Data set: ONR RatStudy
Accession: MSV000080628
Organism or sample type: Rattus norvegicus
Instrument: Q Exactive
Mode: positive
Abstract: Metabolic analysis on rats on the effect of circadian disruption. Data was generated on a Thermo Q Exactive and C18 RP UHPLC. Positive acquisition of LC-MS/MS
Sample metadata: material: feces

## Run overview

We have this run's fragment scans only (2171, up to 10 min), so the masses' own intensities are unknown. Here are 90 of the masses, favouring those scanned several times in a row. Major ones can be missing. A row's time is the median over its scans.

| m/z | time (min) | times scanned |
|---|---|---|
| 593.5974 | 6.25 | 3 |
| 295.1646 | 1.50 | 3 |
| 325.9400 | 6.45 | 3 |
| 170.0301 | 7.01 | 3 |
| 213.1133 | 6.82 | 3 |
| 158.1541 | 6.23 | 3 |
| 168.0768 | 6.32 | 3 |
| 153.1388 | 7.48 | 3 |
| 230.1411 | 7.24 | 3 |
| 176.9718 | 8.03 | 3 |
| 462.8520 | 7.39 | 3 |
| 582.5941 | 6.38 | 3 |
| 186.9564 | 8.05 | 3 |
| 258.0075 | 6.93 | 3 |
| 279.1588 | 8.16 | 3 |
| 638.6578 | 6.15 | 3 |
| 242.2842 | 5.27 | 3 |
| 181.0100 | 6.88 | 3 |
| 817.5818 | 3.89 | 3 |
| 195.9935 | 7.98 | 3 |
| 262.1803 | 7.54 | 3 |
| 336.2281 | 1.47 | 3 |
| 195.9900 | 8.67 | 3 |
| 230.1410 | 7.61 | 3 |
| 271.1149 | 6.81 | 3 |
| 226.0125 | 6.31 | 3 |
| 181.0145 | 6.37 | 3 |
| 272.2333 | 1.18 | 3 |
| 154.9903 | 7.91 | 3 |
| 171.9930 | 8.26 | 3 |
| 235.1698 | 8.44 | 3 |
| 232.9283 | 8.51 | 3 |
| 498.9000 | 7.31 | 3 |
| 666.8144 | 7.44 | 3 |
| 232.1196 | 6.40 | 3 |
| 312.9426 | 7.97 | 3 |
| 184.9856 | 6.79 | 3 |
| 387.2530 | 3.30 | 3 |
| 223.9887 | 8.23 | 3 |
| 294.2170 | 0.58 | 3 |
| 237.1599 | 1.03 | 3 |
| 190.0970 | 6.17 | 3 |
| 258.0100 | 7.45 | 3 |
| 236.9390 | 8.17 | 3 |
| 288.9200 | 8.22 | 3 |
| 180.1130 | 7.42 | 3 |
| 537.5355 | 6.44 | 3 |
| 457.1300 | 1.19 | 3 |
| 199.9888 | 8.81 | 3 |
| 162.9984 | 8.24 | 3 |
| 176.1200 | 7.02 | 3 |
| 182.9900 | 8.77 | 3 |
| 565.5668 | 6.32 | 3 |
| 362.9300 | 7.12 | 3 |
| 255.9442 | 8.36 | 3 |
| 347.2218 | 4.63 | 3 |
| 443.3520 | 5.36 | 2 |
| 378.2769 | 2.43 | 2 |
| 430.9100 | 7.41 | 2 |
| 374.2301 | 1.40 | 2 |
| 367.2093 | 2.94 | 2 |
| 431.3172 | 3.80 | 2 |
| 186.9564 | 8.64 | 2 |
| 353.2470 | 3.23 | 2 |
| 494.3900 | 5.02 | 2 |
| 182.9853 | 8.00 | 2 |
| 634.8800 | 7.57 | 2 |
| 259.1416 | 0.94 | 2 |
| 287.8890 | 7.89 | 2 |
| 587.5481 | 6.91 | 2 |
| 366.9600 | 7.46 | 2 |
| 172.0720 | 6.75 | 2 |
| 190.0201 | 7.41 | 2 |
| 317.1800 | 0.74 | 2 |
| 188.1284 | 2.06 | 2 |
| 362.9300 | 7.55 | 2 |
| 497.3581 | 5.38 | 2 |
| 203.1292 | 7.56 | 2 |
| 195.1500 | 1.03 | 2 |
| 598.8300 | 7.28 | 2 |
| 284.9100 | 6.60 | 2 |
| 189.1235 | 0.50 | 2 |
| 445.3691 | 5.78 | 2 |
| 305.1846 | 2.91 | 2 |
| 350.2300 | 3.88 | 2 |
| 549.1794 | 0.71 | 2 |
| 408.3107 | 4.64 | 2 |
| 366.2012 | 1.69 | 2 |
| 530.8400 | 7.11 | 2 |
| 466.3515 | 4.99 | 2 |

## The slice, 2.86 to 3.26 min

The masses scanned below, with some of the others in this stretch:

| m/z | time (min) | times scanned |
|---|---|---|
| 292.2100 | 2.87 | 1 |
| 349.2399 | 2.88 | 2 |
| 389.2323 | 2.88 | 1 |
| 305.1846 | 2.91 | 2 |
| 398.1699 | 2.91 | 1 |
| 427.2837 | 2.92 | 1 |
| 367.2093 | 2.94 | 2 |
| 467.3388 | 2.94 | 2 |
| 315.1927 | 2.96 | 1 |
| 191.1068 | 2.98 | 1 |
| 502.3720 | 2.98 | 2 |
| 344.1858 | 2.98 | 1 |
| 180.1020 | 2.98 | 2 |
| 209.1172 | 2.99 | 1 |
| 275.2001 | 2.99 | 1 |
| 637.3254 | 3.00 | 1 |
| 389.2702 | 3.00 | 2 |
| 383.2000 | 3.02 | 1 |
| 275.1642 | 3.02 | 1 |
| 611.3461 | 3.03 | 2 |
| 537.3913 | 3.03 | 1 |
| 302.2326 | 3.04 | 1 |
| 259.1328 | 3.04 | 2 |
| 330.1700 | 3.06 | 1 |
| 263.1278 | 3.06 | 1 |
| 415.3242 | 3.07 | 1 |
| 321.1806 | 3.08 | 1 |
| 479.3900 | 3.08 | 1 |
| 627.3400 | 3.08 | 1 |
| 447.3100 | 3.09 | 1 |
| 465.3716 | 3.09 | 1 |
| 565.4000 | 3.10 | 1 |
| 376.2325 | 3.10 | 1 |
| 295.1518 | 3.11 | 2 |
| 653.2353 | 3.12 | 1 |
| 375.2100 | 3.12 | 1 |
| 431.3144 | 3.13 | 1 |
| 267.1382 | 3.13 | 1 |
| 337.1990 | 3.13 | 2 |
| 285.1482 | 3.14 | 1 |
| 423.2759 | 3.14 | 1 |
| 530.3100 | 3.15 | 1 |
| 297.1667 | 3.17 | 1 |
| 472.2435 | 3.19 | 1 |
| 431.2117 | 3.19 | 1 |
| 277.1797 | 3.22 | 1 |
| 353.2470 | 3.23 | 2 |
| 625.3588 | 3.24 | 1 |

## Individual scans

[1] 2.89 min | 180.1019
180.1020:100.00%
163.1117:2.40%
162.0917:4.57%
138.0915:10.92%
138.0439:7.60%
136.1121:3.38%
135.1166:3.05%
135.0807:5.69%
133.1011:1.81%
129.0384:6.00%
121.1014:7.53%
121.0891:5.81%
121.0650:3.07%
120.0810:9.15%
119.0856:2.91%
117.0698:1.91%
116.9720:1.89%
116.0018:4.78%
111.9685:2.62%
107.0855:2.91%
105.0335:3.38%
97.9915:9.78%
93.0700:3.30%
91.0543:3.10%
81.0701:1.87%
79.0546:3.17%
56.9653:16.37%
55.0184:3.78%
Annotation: The ion is C10H14NO2+.
Peak formulas, by exact mass:
- m/z 55.0184 C3H3O+
- m/z 79.0546 C6H7+
- m/z 81.0701 C6H9+ loss of C4H5NO2
- m/z 91.0543 C7H7+ loss of C3H7NO2
- m/z 93.0700 C7H9+ loss of C3H5NO2
- m/z 105.0335 C7H5O+ loss of C3H9NO
- m/z 107.0855 C8H11+ loss of C2H3NO2
- m/z 117.0698 C9H9+ loss of CH5NO2
- m/z 119.0856 C9H11+ loss of CH3NO2
- m/z 120.0810 C8H10N+ loss of C2H4O2
- m/z 121.0650 C8H9O+ loss of C2H5NO
- m/z 121.0891 C8H11N+•
- m/z 121.1014 C9H13+ loss of CHNO2
- m/z 135.0807 C9H11O+ loss of CH3NO
- m/z 136.1121 C9H14N+ loss of CO2
- m/z 138.0915 C8H12NO+ loss of C2H2O
- m/z 162.0917 C10H12NO+ loss of H2O
- m/z 180.1020 C10H14NO2+ (precursor)

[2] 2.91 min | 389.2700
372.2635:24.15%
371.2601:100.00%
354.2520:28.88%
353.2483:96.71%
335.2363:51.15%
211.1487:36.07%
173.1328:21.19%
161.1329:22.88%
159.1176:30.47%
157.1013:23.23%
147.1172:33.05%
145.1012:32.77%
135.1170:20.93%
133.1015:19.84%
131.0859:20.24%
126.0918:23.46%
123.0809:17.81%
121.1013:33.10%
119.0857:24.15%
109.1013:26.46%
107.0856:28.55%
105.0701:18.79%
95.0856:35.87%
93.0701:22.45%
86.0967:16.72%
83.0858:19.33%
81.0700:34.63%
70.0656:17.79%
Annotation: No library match. Formula: undetermined. Neutral losses: H2O to 371.2601, 2 H2O to 353.2483. By mass alone: 173.1328 C13H17+, 161.1329 C12H17+, 159.1176 C12H15+, 157.1013 C12H13+, 147.1172 C11H15+, 145.1012 C11H13+, 135.1170 C10H15+, 133.1015 C10H13+, 131.0859 C10H11+, 126.0918 C7H12NO+, 123.0809 C8H11O+, 121.1013 C9H13+, 119.0857 C9H11+, 109.1013 C8H13+, 107.0856 C8H11+, 105.0701 C8H9+, 95.0856 C7H11+, 93.0701 C7H9+, 86.0967 C5H12N+, 83.0858 C6H11+, 81.0700 C6H9+, 70.0656 C4H8N+. Possible markers: 86.0967 (leucine or isoleucine immonium), 70.0656 (proline immonium).

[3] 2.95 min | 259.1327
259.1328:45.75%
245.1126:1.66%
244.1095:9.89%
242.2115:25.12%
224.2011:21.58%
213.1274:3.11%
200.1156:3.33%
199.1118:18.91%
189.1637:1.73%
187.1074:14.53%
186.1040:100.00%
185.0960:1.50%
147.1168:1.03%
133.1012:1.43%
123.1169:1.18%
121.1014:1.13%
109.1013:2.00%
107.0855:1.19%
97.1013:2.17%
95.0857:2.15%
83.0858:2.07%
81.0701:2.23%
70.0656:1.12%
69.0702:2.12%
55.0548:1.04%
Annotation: Ion C16H19O3+, likely [M+H]+ of C16H18O3; structure open.
Peak formulas, by exact mass:
- m/z 186.1040 C13H14O+•
- m/z 199.1118 C14H15O+ loss of C2H4O2
- m/z 259.1328 C16H19O3+ (precursor)

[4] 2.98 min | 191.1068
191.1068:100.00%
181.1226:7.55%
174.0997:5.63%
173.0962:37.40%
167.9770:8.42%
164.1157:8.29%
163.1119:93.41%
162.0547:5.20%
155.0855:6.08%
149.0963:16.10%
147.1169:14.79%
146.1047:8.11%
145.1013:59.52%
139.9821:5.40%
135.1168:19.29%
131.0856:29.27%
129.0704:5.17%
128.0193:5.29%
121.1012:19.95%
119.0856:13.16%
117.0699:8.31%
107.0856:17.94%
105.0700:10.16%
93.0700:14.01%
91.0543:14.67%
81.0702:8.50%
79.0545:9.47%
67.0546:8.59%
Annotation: The ion is C12H15O2+.
Peak formulas, by exact mass:
- m/z 67.0546 C5H7+
- m/z 79.0545 C6H7+
- m/z 81.0702 C6H9+
- m/z 91.0543 C7H7+
- m/z 93.0700 C7H9+ loss of C5H6O2
- m/z 105.0700 C8H9+ loss of C4H6O2
- m/z 107.0856 C8H11+ loss of C4H4O2
- m/z 117.0699 C9H9+ loss of C3H6O2
- m/z 119.0856 C9H11+ loss of C3H4O2
- m/z 121.1012 C9H13+ loss of C3H2O2
- m/z 129.0704 C10H9+ loss of C2H6O2
- m/z 131.0856 C10H11+ loss of C2H4O2
- m/z 135.1168 C10H15+ loss of C2O2
- m/z 145.1013 C11H13+ loss of CH2O2
- m/z 147.1169 C11H15+ loss of CO2
- m/z 149.0963 C10H13O+ loss of C2H2O
- m/z 155.0855 C12H11+ loss of 2 H2O
- m/z 163.1119 C11H15O+ loss of CO
- m/z 173.0962 C12H13O+ loss of H2O
- m/z 191.1068 C12H15O2+ (precursor)

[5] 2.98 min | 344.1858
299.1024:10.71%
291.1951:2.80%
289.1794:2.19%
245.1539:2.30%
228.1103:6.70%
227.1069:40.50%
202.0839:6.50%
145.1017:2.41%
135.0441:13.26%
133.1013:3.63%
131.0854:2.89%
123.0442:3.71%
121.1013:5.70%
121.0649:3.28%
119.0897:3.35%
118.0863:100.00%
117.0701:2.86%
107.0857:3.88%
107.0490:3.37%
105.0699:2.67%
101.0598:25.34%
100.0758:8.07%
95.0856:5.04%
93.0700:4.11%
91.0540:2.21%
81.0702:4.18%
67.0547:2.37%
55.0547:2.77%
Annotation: Best ion formula, uncertain: C20H26NO4+.
Peak formulas, by exact mass:
- m/z 81.0702 C6H9+
- m/z 93.0700 C7H9+
- m/z 95.0856 C7H11+
- m/z 100.0758 C5H10NO+
- m/z 101.0598 C5H9O2+
- m/z 118.0863 C5H12NO2+
- m/z 121.1013 C9H13+
- m/z 135.0441 C8H7O2+
- m/z 227.1069 C15H15O2+

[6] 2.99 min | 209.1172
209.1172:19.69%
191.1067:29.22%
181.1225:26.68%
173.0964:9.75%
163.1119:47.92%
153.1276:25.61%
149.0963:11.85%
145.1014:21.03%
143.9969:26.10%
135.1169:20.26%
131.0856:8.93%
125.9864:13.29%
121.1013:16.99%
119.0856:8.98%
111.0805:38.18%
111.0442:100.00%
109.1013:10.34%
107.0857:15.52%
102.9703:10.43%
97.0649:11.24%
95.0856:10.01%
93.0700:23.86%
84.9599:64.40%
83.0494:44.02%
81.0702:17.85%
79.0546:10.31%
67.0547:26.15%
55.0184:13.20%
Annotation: The ion is C12H17O3+.
Peak formulas, by exact mass:
- m/z 55.0184 C3H3O+
- m/z 67.0547 C5H7+
- m/z 79.0546 C6H7+
- m/z 81.0702 C6H9+
- m/z 83.0494 C5H7O+
- m/z 93.0700 C7H9+
- m/z 95.0856 C7H11+
- m/z 97.0649 C6H9O+
- m/z 107.0857 C8H11+
- m/z 109.1013 C8H13+
- m/z 111.0442 C6H7O2+ loss of C6H10O
- m/z 111.0805 C7H11O+ loss of C5H6O2
- m/z 119.0856 C9H11+ loss of C3H6O3
- m/z 121.1013 C9H13+ loss of C3H4O3
- m/z 131.0856 C10H11+ loss of C2H6O3
- m/z 135.1169 C10H15+ loss of C2H2O3
- m/z 145.1014 C11H13+ loss of CH2O2 + H2O
- m/z 149.0963 C10H13O+ loss of C2H4O2
- m/z 153.1276 C10H17O+ loss of C2O2
- m/z 163.1119 C11H15O+ loss of CH2O2
- m/z 173.0964 C12H13O+ loss of 2 H2O
- m/z 181.1225 C11H17O2+ loss of CO
- m/z 191.1067 C12H15O2+ loss of H2O
- m/z 209.1172 C12H17O3+ (precursor)

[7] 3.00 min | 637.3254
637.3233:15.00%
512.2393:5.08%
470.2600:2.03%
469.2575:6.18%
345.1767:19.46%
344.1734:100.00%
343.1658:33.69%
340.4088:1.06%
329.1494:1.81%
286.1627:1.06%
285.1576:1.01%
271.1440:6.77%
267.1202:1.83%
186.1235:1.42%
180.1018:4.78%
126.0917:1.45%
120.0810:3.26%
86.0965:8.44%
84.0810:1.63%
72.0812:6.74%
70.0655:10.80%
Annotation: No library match. Formula: undetermined. By mass alone: 86.0965 C5H12N+, 72.0812 C4H10N+, 70.0655 C4H8N+.

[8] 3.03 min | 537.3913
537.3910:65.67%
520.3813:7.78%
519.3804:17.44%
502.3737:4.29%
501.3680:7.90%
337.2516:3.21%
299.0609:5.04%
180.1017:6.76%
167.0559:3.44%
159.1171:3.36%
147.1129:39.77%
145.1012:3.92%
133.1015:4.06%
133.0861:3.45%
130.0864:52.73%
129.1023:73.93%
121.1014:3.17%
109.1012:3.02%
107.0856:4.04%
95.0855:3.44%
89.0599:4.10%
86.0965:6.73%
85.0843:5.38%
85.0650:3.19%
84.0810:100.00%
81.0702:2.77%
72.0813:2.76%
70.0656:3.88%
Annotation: Ion C30H53N2O6+, likely [M+H]+ of C30H52N2O6; structure open. Class: Steroids and steroid derivatives.
Candidates for C30H52N2O6 [M+H]+, with the chance of each:
- Lys-bMCA, CC(CCC(=O)NC(CCCCN)C(=O)O)C1CCC2C3C(O)C(O)C4CC(O)CCC4(C)C3CCC12C (in silico) 7%
- Lys-CA, CC(CCC(=O)NC(CCCCN)C(=O)O)C1CCC2C3C(O)CC4CC(O)CCC4(C)C3CC(O)C12C 5%
- none of these 88%
Peak formulas, by exact mass:
- m/z 84.0810 C5H10N+
- m/z 86.0965 C5H12N+
- m/z 107.0856 C8H11+
- m/z 129.1023 C6H13N2O+
- m/z 130.0864 C6H12NO2+
- m/z 133.1015 C10H13+
- m/z 147.1129 C6H15N2O2+
- m/z 180.1017 C10H14NO2+
- m/z 501.3680 C30H49N2O4+ loss of 2 H2O
- m/z 519.3804 C30H51N2O5+ loss of H2O
- m/z 537.3910 C30H53N2O6+ (precursor)

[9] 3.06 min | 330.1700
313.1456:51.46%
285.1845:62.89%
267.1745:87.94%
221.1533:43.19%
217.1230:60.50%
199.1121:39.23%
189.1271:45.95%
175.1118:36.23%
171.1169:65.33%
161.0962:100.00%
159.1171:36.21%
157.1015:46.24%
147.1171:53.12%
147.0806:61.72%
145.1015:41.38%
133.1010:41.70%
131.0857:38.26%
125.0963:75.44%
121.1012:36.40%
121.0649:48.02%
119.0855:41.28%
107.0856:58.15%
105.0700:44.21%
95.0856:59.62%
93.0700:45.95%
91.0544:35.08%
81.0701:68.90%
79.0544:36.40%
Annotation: The ion is C19H24NO4+.
Peak formulas, by exact mass:
- m/z 79.0544 C6H7+
- m/z 81.0701 C6H9+
- m/z 91.0544 C7H7+
- m/z 93.0700 C7H9+
- m/z 95.0856 C7H11+
- m/z 105.0700 C8H9+
- m/z 107.0856 C8H11+
- m/z 119.0855 C9H11+
- m/z 121.0649 C8H9O+
- m/z 121.1012 C9H13+
- m/z 125.0963 C8H13O+
- m/z 131.0857 C10H11+
- m/z 133.1010 C10H13+
- m/z 145.1015 C11H13+
- m/z 147.0806 C10H11O+
- m/z 147.1171 C11H15+
- m/z 157.1015 C12H13+
- m/z 159.1171 C12H15+
- m/z 161.0962 C11H13O+
- m/z 171.1169 C13H15+
- m/z 175.1118 C12H15O+
- m/z 189.1271 C13H17O+
- m/z 199.1121 C14H15O+
- m/z 217.1230 C14H17O2+
- m/z 221.1533 C14H21O2+
- m/z 313.1456 C19H21O4+ loss of NH3

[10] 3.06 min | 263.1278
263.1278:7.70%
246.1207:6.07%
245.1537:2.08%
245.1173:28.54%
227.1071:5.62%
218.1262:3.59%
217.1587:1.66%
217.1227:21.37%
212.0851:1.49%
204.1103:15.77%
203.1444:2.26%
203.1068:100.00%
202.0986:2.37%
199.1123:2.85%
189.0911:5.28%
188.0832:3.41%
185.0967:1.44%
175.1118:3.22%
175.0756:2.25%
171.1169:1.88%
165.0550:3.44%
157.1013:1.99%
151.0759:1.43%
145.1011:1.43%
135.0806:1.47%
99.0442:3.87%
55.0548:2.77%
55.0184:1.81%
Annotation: The ion is C15H19O4+.
Peak formulas, by exact mass:
- m/z 189.0911 C12H13O2+ loss of C3H6O2
- m/z 203.1068 C13H15O2+ loss of C2H4O2
- m/z 217.1227 C14H17O2+ loss of CH2O2
- m/z 227.1071 C15H15O2+ loss of 2 H2O
- m/z 245.1173 C15H17O3+ loss of H2O
- m/z 263.1278 C15H19O4+ (precursor)

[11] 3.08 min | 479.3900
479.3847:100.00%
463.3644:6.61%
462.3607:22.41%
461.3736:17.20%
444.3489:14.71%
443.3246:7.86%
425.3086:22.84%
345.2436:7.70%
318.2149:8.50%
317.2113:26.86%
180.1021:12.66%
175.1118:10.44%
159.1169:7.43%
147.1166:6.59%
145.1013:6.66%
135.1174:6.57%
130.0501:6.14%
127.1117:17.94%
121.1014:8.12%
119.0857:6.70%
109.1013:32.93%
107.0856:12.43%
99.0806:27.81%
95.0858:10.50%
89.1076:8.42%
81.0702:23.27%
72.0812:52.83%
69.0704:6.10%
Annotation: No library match. Formula: undetermined. By mass alone: 159.1169 C12H15+, 147.1166 C11H15+, 145.1013 C11H13+, 135.1174 C10H15+, 130.0501 C5H8NO3+, 121.1014 C9H13+, 119.0857 C9H11+, 109.1013 C8H13+, 107.0856 C8H11+, 95.0858 C7H11+, 89.1076 C4H13N2+, 81.0702 C6H9+, 72.0812 C4H10N+, 69.0704 C5H9+.

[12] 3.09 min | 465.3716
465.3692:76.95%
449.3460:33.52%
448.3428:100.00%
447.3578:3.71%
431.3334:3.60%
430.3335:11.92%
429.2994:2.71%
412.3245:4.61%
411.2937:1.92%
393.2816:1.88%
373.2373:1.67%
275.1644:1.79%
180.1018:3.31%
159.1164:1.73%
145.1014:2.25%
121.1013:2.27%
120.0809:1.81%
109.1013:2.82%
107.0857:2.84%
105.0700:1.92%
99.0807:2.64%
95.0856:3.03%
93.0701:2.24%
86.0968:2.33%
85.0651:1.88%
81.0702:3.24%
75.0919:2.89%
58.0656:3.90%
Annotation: Ion C27H49N2O4+, likely [M+H]+ of C27H48N2O4; structure open. Class: Steroids and steroid derivatives.
Candidates for C27H48N2O4 [M+H]+, with the chance of each:
- CC(CCC(=O)NCCCN)C1CCC2C3C(O)C(O)C4CC(O)CCC4(C)C3CCC12C (in silico) 15%
- CC(CCC(=O)NCCCN)C1C(O)CC2C3C(O)CC4CC(O)CCC4(C)C3CCC21C (in silico) 4%
- none of these 81%
Peak formulas, by exact mass:
- m/z 430.3335 C27H44NO3+ loss of H2O + NH3
- m/z 448.3428 C27H46NO4+ loss of NH3
- m/z 465.3692 C27H49N2O4+ (precursor)

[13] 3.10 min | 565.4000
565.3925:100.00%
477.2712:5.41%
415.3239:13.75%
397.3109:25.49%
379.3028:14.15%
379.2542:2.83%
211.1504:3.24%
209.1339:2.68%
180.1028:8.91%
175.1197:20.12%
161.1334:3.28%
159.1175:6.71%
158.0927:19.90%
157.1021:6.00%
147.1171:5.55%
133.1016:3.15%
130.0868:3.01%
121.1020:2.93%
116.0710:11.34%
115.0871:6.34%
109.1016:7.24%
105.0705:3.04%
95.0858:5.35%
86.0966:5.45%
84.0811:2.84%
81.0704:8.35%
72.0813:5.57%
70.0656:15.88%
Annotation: [M+H]+ of C30H52N4O6; probably Arg-CA, CC(CCC(=O)NC(CCCNC(=N)N)C(=O)O)C1CCC2C3C(O)CC4CC(O)CCC4(C)C3CC(O)C12C or a near isomer. Class: Steroids and steroid derivatives. A better scan would help confirm this.
Peak formulas, by exact mass:
- m/z 70.0656 C4H8N+
- m/z 72.0813 C4H10N+
- m/z 81.0704 C6H9+
- m/z 84.0811 C5H10N+
- m/z 86.0966 C5H12N+
- m/z 95.0858 C7H11+
- m/z 105.0705 C8H9+
- m/z 109.1016 C8H13+
- m/z 115.0871 C5H11N2O+
- m/z 116.0710 C5H10NO2+
- m/z 121.1020 C9H13+
- m/z 130.0868 C6H12NO2+
- m/z 133.1016 C10H13+
- m/z 147.1171 C11H15+
- m/z 157.1021 C12H13+
- m/z 158.0927 C6H12N3O2+
- m/z 159.1175 C12H15+
- m/z 161.1334 C12H17+
- m/z 175.1197 C6H15N4O2+
- m/z 180.1028 C10H14NO2+
- m/z 209.1339 C16H17+
- m/z 379.2542 C16H35N4O6+
- m/z 397.3109 C27H41O2+
- m/z 565.3925 C30H53N4O6+ (precursor)

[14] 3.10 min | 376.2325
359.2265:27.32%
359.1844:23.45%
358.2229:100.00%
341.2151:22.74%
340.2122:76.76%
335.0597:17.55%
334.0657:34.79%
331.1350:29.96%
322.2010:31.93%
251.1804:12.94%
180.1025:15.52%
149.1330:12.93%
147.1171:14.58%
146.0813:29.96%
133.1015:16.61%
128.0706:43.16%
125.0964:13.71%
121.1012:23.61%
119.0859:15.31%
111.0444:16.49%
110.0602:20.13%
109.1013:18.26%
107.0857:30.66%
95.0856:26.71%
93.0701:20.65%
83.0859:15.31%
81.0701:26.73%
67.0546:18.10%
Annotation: Ion C18H34NO7+, likely [M+H]+ of C18H33NO7; structure open.
Peak formulas, by exact mass:
- m/z 67.0546 C5H7+
- m/z 81.0701 C6H9+
- m/z 83.0859 C6H11+
- m/z 93.0701 C7H9+
- m/z 95.0856 C7H11+
- m/z 107.0857 C8H11+
- m/z 109.1013 C8H13+
- m/z 110.0602 C6H8NO+
- m/z 111.0444 C6H7O2+
- m/z 119.0859 C9H11+
- m/z 121.1012 C9H13+
- m/z 125.0964 C8H13O+
- m/z 128.0706 C6H10NO2+
- m/z 133.1015 C10H13+
- m/z 146.0813 C6H12NO3+
- m/z 147.1171 C11H15+
- m/z 149.1330 C11H17+
- m/z 180.1025 C10H14NO2+
- m/z 322.2010 C18H28NO4+ loss of 3 H2O
- m/z 340.2122 C18H30NO5+ loss of 2 H2O
- m/z 358.2229 C18H32NO6+ loss of H2O

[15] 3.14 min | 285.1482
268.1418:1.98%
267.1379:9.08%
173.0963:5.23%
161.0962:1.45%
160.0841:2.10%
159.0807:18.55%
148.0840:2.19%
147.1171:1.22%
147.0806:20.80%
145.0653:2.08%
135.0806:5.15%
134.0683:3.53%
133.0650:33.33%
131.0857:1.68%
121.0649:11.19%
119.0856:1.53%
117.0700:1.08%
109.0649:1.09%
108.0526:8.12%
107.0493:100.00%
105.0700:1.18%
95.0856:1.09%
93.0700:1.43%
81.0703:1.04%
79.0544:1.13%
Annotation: Level 2: Enterodiol | C18H22O4 | [M+H-H2O]+ | OCC(Cc1cccc(O)c1)C(CO)Cc1cccc(O)c1.
Peak formulas, by exact mass:
- m/z 79.0544 C6H7+
- m/z 105.0700 C8H9+
- m/z 107.0493 C7H7O+ (*Cc1cccc(O)c1)
- m/z 109.0649 C7H9O+ (*Cc1cccc(O)c1)
- m/z 117.0700 C9H9+
- m/z 119.0856 C9H11+
- m/z 121.0649 C8H9O+
- m/z 131.0857 C10H11+
- m/z 133.0650 C9H9O+
- m/z 135.0806 C9H11O+
- m/z 145.0653 C10H9O+
- m/z 147.0806 C10H11O+
- m/z 159.0807 C11H11O+
- m/z 161.0962 C11H13O+
- m/z 173.0963 C12H13O+
- m/z 267.1379 C18H19O2+ loss of H2O

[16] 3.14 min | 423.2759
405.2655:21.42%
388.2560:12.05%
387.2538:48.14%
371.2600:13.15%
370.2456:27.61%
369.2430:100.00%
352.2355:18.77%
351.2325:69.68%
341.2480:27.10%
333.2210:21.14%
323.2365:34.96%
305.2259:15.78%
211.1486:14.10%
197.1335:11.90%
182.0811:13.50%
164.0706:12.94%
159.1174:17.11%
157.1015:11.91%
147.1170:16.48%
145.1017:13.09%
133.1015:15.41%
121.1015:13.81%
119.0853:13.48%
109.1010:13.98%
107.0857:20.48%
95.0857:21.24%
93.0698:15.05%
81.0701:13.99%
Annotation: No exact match. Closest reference: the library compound, CC(CCC(=O)O)C1CCC2C3C(=O)C(O)C4CC(O)CCC4(C)C3CCC12C ([M+H]+ 407.2792), shifted by +15.9949 (+O). Formula C24H38O6, [M+H]+. The link is tentative.
Peak formulas, by exact mass:
- m/z 81.0701 C6H9+
- m/z 93.0698 C7H9+
- m/z 95.0857 C7H11+
- m/z 107.0857 C8H11+
- m/z 109.1010 C8H13+
- m/z 119.0853 C9H11+
- m/z 121.1015 C9H13+
- m/z 133.1015 C10H13+
- m/z 145.1017 C11H13+
- m/z 147.1170 C11H15+
- m/z 157.1015 C12H13+
- m/z 159.1174 C12H15+
- m/z 197.1335 C15H17+
- m/z 211.1486 C16H19+
- m/z 333.2210 C24H29O+
- m/z 351.2325 C24H31O2+
- m/z 369.2430 C24H33O3+ loss of 3 H2O
- m/z 387.2538 C24H35O4+ loss of 2 H2O
- m/z 405.2655 C24H37O5+ loss of H2O

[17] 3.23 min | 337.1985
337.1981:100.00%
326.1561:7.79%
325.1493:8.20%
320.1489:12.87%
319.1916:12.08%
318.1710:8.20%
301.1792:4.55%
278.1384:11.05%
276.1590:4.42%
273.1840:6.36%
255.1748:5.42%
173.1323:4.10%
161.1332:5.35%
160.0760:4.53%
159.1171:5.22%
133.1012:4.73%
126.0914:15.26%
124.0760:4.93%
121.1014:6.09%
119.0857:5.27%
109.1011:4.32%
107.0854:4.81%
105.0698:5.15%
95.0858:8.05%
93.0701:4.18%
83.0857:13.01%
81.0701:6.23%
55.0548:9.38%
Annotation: Best ion formula, uncertain: C17H30NaO5+. A better scan would help confirm this.
Peak formulas, by exact mass:
- m/z 55.0548 C4H7+
- m/z 81.0701 C6H9+
- m/z 83.0857 C6H11+
- m/z 93.0701 C7H9+
- m/z 95.0858 C7H11+
- m/z 105.0698 C8H9+
- m/z 107.0854 C8H11+
- m/z 109.1011 C8H13+
- m/z 119.0857 C9H11+
- m/z 121.1014 C9H13+
- m/z 133.1012 C10H13+
- m/z 159.1171 C12H15+
- m/z 161.1332 C12H17+
- m/z 173.1323 C13H17+
- m/z 273.1840 C16H26NaO2+ loss of CH2O2 + H2O
- m/z 337.1981 C17H30NaO5+ (precursor)

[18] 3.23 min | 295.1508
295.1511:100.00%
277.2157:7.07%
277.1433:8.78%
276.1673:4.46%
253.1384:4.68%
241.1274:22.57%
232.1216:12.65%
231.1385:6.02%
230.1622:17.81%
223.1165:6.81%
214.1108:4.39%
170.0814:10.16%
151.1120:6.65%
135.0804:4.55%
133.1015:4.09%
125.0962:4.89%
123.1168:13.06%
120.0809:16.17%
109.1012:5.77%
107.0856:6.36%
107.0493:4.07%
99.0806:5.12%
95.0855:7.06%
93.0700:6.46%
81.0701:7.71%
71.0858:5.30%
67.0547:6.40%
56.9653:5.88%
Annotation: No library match. Tentative formulas, best first: C11H23N2O7+ 0.65. The first would be C11H22N2O7 as [M+H]+. Assuming C11H23N2O7+: peaks explained: 253.1384 C9H21N2O6+, 241.1274 C9H21O7+, 223.1165 C9H19O6+, 170.0814 C8H12NO3+, 151.1120 C10H15O+, 135.0804 C9H11O+, 133.1015 C10H13+, 125.0962 C8H13O+, 123.1168 C9H15+, 120.0809 C8H10N+, 109.1012 C8H13+, 107.0856 C8H11+, 107.0493 C7H7O+, 99.0806 C6H11O+, 95.0855 C7H11+, 93.0700 C7H9+, 81.0701 C6H9+, 71.0858 C5H11+, 67.0547 C5H7+.

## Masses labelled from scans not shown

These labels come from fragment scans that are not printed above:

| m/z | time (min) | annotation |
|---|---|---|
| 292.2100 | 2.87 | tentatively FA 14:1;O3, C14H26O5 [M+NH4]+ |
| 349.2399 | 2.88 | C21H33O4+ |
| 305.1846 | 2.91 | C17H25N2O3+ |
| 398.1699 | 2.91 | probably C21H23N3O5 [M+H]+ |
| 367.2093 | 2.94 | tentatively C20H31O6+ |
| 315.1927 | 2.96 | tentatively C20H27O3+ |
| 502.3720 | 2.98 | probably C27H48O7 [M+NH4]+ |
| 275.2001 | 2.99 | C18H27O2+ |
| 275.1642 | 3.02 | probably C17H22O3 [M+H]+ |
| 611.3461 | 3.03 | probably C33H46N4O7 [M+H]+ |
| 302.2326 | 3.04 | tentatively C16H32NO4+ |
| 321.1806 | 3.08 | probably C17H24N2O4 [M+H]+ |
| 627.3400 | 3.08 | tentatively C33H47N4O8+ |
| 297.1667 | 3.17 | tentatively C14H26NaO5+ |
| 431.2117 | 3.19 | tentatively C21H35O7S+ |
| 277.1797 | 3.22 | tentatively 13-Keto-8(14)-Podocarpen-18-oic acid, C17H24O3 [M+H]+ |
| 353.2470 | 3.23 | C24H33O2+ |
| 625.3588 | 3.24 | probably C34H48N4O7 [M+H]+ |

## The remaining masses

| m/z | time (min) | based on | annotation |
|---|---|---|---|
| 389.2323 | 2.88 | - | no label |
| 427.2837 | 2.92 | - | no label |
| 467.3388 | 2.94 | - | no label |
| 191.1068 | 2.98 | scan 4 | C12H15O2+ |
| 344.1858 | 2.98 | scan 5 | tentatively C20H26NO4+ |
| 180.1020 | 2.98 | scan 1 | C10H14NO2+ |
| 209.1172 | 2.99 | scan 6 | C12H17O3+ |
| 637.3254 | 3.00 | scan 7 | no label |
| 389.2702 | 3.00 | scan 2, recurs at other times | no label (perhaps background, or a peak's tail) |
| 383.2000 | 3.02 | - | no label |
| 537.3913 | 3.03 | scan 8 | probably C30H52N2O6 [M+H]+ |
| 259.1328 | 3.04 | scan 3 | probably C16H18O3 [M+H]+ |
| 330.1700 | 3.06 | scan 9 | C19H24NO4+ |
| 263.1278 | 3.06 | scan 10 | C15H19O4+ |
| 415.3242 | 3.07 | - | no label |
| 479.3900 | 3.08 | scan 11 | no label |
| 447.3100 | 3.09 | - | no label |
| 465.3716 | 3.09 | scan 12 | probably C27H48N2O4 [M+H]+ |
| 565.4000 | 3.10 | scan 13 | likely Arg-CA or an isomer, C30H52N4O6 [M+H]+ |
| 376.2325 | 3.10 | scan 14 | probably C18H33NO7 [M+H]+ |
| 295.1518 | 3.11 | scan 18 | no label |
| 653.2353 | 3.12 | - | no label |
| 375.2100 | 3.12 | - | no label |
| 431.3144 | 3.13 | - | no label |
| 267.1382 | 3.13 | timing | probably [M+H-2H2O]+ of the molecule that gives 285.1482 (putatively Enterodiol) |
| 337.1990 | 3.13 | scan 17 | tentatively C17H30NaO5+ |
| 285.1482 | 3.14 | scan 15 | putatively Enterodiol, C18H22O4 [M+H-H2O]+ |
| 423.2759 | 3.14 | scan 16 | probably C24H38O6 [M+H]+ |
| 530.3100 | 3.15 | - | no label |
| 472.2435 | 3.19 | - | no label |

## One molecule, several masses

- At 3.14 min, 2 masses probably come from one molecule, putatively Enterodiol (C18H22O4): 285.1482 [M+H-H2O]+ and 267.1382 [M+H-2H2O]+.